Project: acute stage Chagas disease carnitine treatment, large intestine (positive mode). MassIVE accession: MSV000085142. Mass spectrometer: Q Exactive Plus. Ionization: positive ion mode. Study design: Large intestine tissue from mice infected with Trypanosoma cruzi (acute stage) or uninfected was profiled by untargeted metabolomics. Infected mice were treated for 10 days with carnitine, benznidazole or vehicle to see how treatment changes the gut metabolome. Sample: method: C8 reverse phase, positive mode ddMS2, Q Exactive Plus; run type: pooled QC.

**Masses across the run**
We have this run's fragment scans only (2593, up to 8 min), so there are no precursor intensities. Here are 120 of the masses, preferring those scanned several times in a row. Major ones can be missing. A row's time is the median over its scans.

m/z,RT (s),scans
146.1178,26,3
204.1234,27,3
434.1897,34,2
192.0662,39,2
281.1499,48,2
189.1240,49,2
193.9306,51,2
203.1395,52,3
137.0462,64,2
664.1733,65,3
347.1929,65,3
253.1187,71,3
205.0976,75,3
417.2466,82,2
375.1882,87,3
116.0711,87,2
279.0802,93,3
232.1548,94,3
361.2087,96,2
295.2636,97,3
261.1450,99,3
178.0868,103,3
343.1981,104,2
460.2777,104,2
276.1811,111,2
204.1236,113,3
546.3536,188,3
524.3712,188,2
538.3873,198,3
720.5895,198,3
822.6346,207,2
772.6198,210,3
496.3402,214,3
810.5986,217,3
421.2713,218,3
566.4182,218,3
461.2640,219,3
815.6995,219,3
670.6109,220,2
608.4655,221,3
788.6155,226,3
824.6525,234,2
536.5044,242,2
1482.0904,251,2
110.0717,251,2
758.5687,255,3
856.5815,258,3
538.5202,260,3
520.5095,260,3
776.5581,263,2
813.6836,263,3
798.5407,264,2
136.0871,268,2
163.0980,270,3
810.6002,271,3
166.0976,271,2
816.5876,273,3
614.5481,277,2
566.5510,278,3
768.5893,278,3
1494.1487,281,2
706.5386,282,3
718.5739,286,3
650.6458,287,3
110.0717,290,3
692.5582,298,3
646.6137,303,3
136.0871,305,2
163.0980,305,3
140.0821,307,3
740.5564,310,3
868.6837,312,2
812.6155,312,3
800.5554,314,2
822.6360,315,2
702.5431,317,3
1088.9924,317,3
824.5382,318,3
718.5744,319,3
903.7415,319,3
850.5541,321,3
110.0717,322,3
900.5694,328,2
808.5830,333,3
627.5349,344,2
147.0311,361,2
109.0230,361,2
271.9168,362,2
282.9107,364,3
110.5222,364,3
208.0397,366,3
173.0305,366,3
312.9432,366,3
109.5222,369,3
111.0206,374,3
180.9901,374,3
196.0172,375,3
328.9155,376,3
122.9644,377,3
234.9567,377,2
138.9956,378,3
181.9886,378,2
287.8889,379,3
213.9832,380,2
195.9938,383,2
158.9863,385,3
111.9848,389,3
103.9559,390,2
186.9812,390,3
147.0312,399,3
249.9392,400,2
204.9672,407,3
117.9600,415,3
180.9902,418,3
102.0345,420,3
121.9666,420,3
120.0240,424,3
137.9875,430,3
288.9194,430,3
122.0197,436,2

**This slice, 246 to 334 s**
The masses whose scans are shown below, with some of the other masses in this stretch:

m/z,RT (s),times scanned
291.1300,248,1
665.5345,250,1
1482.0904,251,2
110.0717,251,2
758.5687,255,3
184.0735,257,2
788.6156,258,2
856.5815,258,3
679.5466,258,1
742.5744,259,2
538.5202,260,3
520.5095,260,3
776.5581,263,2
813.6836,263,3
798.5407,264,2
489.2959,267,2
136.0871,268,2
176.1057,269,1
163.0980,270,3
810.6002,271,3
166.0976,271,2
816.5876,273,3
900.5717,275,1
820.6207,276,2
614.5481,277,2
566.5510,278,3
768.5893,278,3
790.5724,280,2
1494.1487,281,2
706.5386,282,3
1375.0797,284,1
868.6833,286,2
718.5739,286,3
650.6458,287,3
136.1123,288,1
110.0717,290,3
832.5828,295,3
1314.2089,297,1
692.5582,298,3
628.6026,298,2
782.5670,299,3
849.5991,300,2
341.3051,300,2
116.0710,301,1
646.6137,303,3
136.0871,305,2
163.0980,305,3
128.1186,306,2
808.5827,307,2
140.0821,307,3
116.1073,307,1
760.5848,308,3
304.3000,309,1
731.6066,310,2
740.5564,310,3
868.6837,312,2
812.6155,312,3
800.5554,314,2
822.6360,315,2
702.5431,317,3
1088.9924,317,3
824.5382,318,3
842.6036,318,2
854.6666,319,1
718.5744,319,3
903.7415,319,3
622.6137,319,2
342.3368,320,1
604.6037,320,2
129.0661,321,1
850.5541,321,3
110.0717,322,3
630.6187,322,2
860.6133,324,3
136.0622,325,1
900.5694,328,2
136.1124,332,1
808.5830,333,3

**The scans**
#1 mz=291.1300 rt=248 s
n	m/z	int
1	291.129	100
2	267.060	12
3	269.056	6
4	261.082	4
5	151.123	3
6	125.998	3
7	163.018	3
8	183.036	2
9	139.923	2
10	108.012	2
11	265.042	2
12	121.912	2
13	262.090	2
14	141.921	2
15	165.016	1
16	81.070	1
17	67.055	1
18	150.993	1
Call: The ion is C20H20P+.

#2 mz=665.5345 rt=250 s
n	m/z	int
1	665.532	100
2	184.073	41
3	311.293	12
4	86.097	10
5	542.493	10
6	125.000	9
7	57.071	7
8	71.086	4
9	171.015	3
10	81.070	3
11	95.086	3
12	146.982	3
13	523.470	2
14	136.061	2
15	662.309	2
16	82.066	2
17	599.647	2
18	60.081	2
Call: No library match. Formula: undetermined. Small ions: 95.086 C7H11+, 86.097 C5H12N+, 81.070 C6H9+, 71.086 C5H11+, 57.071 C4H9+.

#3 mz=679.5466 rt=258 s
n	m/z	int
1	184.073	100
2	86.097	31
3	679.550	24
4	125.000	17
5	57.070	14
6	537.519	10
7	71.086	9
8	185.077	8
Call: The ion is C37H77NO7P+. Confidence 0.91. Class: Glycerophospholipids. What was isolated is the M+1 isotope of that ion.

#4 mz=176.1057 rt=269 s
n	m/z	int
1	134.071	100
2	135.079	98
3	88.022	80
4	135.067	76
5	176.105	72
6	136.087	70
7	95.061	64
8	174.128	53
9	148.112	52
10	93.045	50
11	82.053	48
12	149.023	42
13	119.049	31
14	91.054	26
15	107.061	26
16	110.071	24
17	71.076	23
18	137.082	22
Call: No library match. Formula: undetermined. Mass differences fit CO to 148.112. Small ions: 136.087 C7H10N3+, 134.071 C7H8N3+, 110.071 C5H8N3+, 107.061 C6H7N2+, 91.054 C7H7+. Commonly read as 110.071 (histidine immonium), 91.054 (benzyl or tropylium), though other structures fit.

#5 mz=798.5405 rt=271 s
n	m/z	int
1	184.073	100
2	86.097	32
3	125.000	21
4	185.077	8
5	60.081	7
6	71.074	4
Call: Ion formula probably C45H78NNaO7P+. Another ion of the same compound would help confirm this. Confidence 0.83.
Annotated peaks: 86.097 C5H12N+ | 60.081 C3H10N+

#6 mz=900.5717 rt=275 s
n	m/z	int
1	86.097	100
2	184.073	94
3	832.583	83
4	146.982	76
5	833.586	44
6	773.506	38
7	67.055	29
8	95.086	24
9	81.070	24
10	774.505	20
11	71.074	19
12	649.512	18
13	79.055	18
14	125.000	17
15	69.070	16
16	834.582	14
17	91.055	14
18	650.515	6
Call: Ion formula probably C49H84NNaO10P+. Another ion of the same compound would help confirm this. Confidence 0.54.
Annotated peaks: 146.982 C2H5NaO4P+ | 95.086 C7H11+ | 91.055 C7H7+ | 86.097 C5H12N+ | 81.070 C6H9+ | 79.055 C6H7+ | 69.070 C5H9+ | 67.055 C5H7+

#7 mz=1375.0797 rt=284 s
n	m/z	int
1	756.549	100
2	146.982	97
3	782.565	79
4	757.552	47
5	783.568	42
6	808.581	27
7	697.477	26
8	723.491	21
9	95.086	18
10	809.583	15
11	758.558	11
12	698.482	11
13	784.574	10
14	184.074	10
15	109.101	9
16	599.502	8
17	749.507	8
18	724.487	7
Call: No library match. Formula: undetermined. Small ions: 109.101 C8H13+, 95.086 C7H11+.

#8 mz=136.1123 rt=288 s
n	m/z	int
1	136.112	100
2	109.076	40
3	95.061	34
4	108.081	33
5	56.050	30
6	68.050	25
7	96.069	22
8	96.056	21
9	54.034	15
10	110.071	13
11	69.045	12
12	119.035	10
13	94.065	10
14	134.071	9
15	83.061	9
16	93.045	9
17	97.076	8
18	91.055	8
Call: Ion formula probably C9H14N+.

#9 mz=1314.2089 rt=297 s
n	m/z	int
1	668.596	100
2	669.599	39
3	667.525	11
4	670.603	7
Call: Ion formula probably C84H158N2NaO6+. Another ion of the same compound would help confirm this. Some main peaks are unassigned, so the spectrum may be mixed.

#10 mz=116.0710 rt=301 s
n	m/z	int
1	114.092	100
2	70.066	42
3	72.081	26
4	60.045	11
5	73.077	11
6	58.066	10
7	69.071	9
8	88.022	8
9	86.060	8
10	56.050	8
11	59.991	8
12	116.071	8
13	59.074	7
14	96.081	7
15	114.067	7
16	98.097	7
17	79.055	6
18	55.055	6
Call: C5H10NO2+; most likely C5H9NO2 as [M+H]+. No structure assigned.

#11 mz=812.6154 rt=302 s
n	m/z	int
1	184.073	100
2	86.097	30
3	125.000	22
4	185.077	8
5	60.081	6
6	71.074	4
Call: PC 38:3, C46H86NO8P, [M+H]+; phosphatidylcholine by its class-specific fragments.
Annotated peaks: 184.073 C5H15NO4P+ | 125.000 C2H6O4P+ | 86.097 C5H12N+ | 60.081 C3H10N+

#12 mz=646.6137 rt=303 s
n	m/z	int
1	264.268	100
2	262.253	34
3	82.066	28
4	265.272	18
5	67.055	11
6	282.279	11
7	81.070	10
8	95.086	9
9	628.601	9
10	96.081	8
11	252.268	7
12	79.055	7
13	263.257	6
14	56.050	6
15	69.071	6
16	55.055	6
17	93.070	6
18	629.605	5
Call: [M+H]+ of Cer 42:3;O2, C42H79NO3 (rule-based lipid annotation).
Annotated peaks: 282.279 C18H36NO+ | 264.268 C18H34N+ | 262.253 C18H32N+ | 252.268 C17H34N+ | 96.081 C6H10N+ | 95.086 C7H11+ | 93.070 C7H9+ | 82.066 C5H8N+ | 81.070 C6H9+ | 79.055 C6H7+ | 69.071 C5H9+ | 67.055 C5H7+ | 56.050 C3H6N+ | 55.055 C4H7+

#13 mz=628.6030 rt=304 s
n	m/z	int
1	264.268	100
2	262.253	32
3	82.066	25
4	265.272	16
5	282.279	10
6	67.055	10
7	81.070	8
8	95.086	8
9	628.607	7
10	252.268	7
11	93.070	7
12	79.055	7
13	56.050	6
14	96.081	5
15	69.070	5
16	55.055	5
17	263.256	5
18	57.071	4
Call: Comes out with scan 12, and together they fit one molecule, C42H79NO3, as [M+H]+ there and [M+H-H2O]+ here. Cer 42:3;O2, C42H79NO3, [M+H-H2O]+; ceramide by its class-specific fragments. Sum composition; the individual chains are not resolved.
Annotated peaks: 628.607 C42H78NO2+ precursor | 282.279 C18H36NO+ | 264.268 C18H34N+ | 262.253 C18H32N+ | 252.268 C17H34N+ | 96.081 C6H10N+ | 95.086 C7H11+ | 93.070 C7H9+ | 82.066 C5H8N+ | 81.070 C6H9+ | 79.055 C6H7+ | 69.070 C5H9+ | 67.055 C5H7+ | 57.071 C4H9+ | 56.050 C3H6N+ | 55.055 C4H7+

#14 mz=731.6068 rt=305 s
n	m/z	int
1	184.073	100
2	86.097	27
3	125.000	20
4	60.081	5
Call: Lipid: SM 36:1;O2 (C41H83N2O6P, [M+H]+).
Annotated peaks: 184.073 C5H15NO4P+ | 125.000 C2H6O4P+ | 86.097 C5H12N+ | 60.081 C3H10N+

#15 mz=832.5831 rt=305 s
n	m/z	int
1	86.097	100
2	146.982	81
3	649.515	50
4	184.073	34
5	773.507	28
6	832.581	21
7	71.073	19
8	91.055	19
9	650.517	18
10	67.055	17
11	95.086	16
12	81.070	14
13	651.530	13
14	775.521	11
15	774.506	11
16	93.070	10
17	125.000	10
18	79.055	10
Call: Ion formula probably C46H84NNaO8P+. Confidence 0.57.
Annotated peaks: 832.581 C46H84NNaO8P+ precursor | 774.506 C42H74NNaO8P+ loss of C4H10 | 146.982 C2H5NaO4P+ | 95.086 C7H11+ | 93.070 C7H9+ | 91.055 C7H7+ | 86.097 C5H12N+ | 81.070 C6H9+ | 79.055 C6H7+ | 67.055 C5H7+

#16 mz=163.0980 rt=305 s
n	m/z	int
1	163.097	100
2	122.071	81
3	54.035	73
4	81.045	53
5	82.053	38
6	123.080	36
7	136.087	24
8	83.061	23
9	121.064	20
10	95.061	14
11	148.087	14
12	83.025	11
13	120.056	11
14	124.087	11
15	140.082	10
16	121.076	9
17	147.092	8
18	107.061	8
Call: The ion is C8H11N4+. Confidence 1.00.
Annotated peaks: 163.097 C8H11N4+ precursor | 136.087 C7H10N3+ loss of HCN | 124.087 C6H10N3+ loss of C2HN | 123.080 C6H9N3+• | 122.071 C6H8N3+ loss of C2H3N | 121.076 C7H9N2+ loss of CH2N2 | 121.064 C6H7N3+• | 120.056 C6H6N3+ loss of C2H5N | 107.061 C6H7N2+ loss of C2H4N2 | 95.061 C5H7N2+ loss of C3H4N2 | 83.061 C4H7N2+ loss of C4H4N2 | 81.045 C4H5N2+ loss of C4H6N2 | 54.035 C3H4N+

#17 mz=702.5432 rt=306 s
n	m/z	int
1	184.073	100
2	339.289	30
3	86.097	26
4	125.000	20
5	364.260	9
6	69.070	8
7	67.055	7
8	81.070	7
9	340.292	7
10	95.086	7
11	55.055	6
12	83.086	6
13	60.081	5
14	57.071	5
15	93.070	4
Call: The ion is C39H77NO7P+. Confidence 0.97.
Annotated peaks: 364.260 C18H39NO4P+ | 339.289 C21H39O3+ | 184.073 C5H15NO4P+ | 125.000 C2H6O4P+ | 95.086 C7H11+ | 93.070 C7H9+ | 86.097 C5H12N+ | 83.086 C6H11+ | 81.070 C6H9+ | 69.070 C5H9+ | 67.055 C5H7+ | 60.081 C3H10N+ | 57.071 C4H9+ | 55.055 C4H7+

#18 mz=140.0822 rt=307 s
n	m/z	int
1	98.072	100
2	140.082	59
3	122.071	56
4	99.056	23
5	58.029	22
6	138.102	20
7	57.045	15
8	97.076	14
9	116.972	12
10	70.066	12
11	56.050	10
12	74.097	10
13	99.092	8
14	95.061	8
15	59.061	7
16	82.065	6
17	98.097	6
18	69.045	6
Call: C6H10N3O+; most likely C6H9N3O as [M+H]+. No structure assigned. Confidence 0.86.
Annotated peaks: 140.082 C6H10N3O+ precursor | 122.071 C6H8N3+ loss of H2O | 99.056 C4H7N2O+ loss of C2H3N | 98.072 C4H8N3+ loss of C2H2O | 97.076 C5H9N2+ loss of HNCO | 95.061 C5H7N2+ loss of CH3NO | 82.065 C5H8N+ loss of CH2N2O | 70.066 C4H8N+ loss of C2H2N2O | 69.045 C3H5N2+ loss of C3H5NO | 59.061 C2H7N2+ loss of C4H3NO | 58.029 C2H4NO+ loss of C4H6N2 | 57.045 C2H5N2+ loss of C4H5NO | 56.050 C3H6N+ loss of C3H4N2O

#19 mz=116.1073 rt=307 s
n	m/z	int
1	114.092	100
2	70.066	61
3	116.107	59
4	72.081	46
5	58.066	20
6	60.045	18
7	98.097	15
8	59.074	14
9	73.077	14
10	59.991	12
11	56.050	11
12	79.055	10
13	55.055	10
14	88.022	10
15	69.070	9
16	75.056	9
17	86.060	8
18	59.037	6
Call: The ion is C6H14NO+. Confidence 0.99.
Annotated peaks: 116.107 C6H14NO+ precursor | 98.097 C6H12N+ loss of H2O | 86.060 C4H8NO+ loss of C2H6 | 72.081 C4H10N+ loss of C2H4O | 70.066 C4H8N+ loss of C2H6O | 69.070 C5H9+ loss of CH5NO | 60.045 C2H6NO+ loss of C4H8 | 58.066 C3H8N+ loss of C3H6O | 56.050 C3H6N+ loss of C3H8O | 55.055 C4H7+ loss of C2H7NO

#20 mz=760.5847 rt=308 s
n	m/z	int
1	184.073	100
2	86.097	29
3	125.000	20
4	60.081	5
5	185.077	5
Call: [M+H]+ of PC 34:1, C42H82NO8P (rule-based lipid annotation). Sum composition; the individual chains are not resolved.
Annotated peaks: 184.073 C5H15NO4P+ | 125.000 C2H6O4P+ | 86.097 C5H12N+ | 60.081 C3H10N+

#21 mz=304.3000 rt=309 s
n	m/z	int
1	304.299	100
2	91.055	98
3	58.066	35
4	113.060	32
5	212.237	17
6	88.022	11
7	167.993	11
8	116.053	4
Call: Benzododecinium, CCCCCCCCCCCC[N+](C)(C)Cc1ccccc1 or a close isomer (C21H38N, [M]+). Confidence 0.95. Class: Benzene and substituted derivatives.
Annotated peaks: 304.299 C21H38N+ precursor | 212.237 C14H30N+ loss of C7H8 | 91.055 C7H7+ | 58.066 C3H8N+

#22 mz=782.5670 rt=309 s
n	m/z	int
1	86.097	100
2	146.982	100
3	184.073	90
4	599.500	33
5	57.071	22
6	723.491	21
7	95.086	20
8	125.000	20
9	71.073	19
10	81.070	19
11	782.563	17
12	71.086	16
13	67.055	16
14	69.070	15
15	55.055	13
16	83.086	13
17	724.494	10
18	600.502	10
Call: The ion is C42H82NNaO8P+. Confidence 0.95.
Annotated peaks: 782.563 C42H82NNaO8P+ precursor | 599.500 C37H68NaO4+ | 146.982 C2H5NaO4P+ | 95.086 C7H11+ | 86.097 C5H12N+ | 83.086 C6H11+ | 81.070 C6H9+ | 71.086 C5H11+ | 69.070 C5H9+ | 67.055 C5H7+ | 57.071 C4H9+ | 55.055 C4H7+

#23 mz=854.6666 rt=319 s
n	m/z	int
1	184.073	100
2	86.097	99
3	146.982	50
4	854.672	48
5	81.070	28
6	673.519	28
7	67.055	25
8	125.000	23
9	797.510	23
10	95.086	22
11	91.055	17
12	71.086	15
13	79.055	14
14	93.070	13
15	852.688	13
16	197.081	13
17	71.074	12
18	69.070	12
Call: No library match. Formula: undetermined. Small ions: 95.086 C7H11+, 93.070 C7H9+, 91.055 C7H7+, 86.097 C5H12N+, 81.070 C6H9+, 79.055 C6H7+, 71.086 C5H11+, 69.070 C5H9+, 67.055 C5H7+. Commonly read as 91.055 (benzyl or tropylium), though other structures fit.

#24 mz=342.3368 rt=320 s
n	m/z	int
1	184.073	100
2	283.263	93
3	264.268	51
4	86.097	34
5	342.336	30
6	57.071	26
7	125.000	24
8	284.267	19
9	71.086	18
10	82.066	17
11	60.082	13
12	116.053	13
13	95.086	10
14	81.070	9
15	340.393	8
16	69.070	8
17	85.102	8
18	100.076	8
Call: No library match. Formula: undetermined. Small ions: 100.076 C5H10NO+, 95.086 C7H11+, 86.097 C5H12N+, 85.102 C6H13+, 82.066 C5H8N+, 81.070 C6H9+, 71.086 C5H11+, 69.070 C5H9+, 60.082 C3H10N+, 57.071 C4H9+.

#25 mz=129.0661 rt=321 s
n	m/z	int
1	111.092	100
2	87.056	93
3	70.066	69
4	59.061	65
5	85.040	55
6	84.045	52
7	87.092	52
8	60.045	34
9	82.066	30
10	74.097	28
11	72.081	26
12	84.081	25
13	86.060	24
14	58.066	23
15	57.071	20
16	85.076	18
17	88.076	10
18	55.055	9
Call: Ion formula probably C5H9N2O2+. Confidence 0.82.
Annotated peaks: 87.056 C3H7N2O+ loss of C2H2O | 86.060 C4H8NO+ loss of HNCO | 85.076 C4H9N2+ loss of CO2 | 85.040 C3H5N2O+ loss of C2H4O | 84.045 C4H6NO+ loss of CH3NO | 70.066 C4H8N+ loss of CHNO2 | 60.045 C2H6NO+ loss of C3H3NO | 59.061 C2H7N2+ loss of C3H2O2 | 58.066 C3H8N+ loss of C2HNO2 | 57.071 C4H9+ loss of CN2O2 | 55.055 C4H7+ loss of CH2N2O2

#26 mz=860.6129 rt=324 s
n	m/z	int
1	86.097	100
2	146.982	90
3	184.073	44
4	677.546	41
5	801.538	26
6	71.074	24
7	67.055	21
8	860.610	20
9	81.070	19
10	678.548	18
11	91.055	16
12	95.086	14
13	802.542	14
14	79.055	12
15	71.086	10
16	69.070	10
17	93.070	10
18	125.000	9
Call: Ion formula probably C48H88NNaO8P+. Confidence 0.61.
Annotated peaks: 860.610 C48H88NNaO8P+ precursor | 146.982 C2H5NaO4P+ | 95.086 C7H11+ | 93.070 C7H9+ | 91.055 C7H7+ | 86.097 C5H12N+ | 81.070 C6H9+ | 79.055 C6H7+ | 71.086 C5H11+ | 69.070 C5H9+ | 67.055 C5H7+

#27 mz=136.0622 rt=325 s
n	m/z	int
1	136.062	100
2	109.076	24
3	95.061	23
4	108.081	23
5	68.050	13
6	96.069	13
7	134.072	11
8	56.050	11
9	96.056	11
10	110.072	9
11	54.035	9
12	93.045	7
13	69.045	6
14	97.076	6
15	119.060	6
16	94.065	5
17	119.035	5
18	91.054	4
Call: The ion is C5H6N5+.

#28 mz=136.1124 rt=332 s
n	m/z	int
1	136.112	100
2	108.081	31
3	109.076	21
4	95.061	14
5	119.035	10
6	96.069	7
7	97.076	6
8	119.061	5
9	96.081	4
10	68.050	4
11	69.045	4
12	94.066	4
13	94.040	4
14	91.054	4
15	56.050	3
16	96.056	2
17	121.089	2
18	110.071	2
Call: The ion is C9H14N+.

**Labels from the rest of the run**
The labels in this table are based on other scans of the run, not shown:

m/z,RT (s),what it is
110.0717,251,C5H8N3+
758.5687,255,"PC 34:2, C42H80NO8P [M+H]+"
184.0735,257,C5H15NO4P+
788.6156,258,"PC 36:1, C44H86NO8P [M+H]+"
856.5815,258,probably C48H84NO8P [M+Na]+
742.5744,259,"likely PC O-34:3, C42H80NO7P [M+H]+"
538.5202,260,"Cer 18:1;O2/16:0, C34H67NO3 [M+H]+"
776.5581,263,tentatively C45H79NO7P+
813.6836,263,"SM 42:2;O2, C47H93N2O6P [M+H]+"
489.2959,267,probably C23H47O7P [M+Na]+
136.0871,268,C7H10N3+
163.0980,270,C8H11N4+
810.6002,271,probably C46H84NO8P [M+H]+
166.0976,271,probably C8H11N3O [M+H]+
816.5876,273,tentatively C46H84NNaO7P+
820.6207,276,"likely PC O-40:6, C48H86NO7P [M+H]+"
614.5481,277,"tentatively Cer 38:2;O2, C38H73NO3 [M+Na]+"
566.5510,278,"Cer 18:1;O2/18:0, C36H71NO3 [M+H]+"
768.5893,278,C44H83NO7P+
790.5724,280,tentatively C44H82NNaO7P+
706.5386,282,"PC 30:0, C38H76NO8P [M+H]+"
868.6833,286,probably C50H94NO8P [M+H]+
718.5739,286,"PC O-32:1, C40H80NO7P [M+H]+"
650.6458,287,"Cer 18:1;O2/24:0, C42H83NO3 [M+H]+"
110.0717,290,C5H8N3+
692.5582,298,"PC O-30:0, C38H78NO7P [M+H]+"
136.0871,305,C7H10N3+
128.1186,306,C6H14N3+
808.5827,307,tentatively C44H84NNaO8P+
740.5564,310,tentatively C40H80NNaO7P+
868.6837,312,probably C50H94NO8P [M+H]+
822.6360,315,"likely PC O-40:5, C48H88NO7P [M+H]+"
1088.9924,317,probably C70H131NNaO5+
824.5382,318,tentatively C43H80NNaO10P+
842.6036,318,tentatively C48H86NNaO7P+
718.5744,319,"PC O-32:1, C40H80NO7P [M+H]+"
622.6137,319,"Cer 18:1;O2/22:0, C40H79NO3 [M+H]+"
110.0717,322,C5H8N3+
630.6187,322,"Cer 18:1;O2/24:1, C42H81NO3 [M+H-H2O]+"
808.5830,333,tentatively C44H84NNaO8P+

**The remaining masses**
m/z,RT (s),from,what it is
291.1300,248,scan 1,probably C20H20P+
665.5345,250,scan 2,unknown
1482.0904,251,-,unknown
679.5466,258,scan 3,perhaps an isotope peak of C37H77NO7P+
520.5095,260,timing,probably [M+H-H2O]+ of the molecule that gives 538.5202 (Cer 18:1;O2/16:0)
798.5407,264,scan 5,tentatively C45H78NNaO7P+
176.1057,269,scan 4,unknown
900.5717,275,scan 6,tentatively C49H84NNaO10P+
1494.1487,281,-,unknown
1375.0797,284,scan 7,unknown
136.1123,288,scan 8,tentatively C9H14N+
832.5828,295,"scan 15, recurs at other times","tentatively C46H84NNaO8P+ (perhaps background, or a peak's tail)"
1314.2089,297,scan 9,tentatively C84H158N2NaO6+ (the spectrum may be mixed)
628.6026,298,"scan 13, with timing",probably [M+H-H2O]+ of the molecule that gives 646.6137 (Cer 42:3;O2)
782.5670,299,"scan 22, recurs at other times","C42H82NNaO8P+ (perhaps background, or a peak's tail)"
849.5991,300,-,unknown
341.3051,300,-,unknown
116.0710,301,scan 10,probably C5H9NO2 [M+H]+
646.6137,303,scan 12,"Cer 42:3;O2, C42H79NO3 [M+H]+"
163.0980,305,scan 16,C8H11N4+
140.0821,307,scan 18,probably C6H9N3O [M+H]+
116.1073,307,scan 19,C6H14NO+
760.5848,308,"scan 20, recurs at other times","PC 34:1, C42H82NO8P [M+H]+ (perhaps background, or a peak's tail)"
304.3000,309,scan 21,"Benzododecinium or an isomer, C21H38N [M]+, usually a lab contaminant"
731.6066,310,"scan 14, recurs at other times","SM 36:1;O2, C41H83N2O6P [M+H]+ (perhaps background, or a peak's tail)"
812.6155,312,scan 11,"PC 38:3, C46H86NO8P [M+H]+"
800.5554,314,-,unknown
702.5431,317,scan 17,C39H77NO7P+
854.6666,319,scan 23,unknown
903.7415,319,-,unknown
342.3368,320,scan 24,unknown
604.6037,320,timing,probably [M+H-H2O]+ of the molecule that gives 622.6137 (Cer 18:1;O2/22:0)
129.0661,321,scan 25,tentatively C5H9N2O2+
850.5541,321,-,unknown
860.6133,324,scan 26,tentatively C48H88NNaO8P+
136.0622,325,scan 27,probably C5H6N5+
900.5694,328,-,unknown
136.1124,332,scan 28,probably C9H14N+

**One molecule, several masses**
- At 260 s, 2 masses probably come from one molecule, Cer 18:1;O2/16:0 (C34H67NO3): 538.5202 [M+H]+ and 520.5095 [M+H-H2O]+.
- At 303 s, 2 masses probably come from one molecule, Cer 42:3;O2 (C42H79NO3): 646.6137 [M+H]+ and 628.6026 [M+H-H2O]+.
- At 319 s, 2 masses probably come from one molecule, Cer 18:1;O2/22:0 (C40H79NO3): 622.6137 [M+H]+ and 604.6037 [M+H-H2O]+.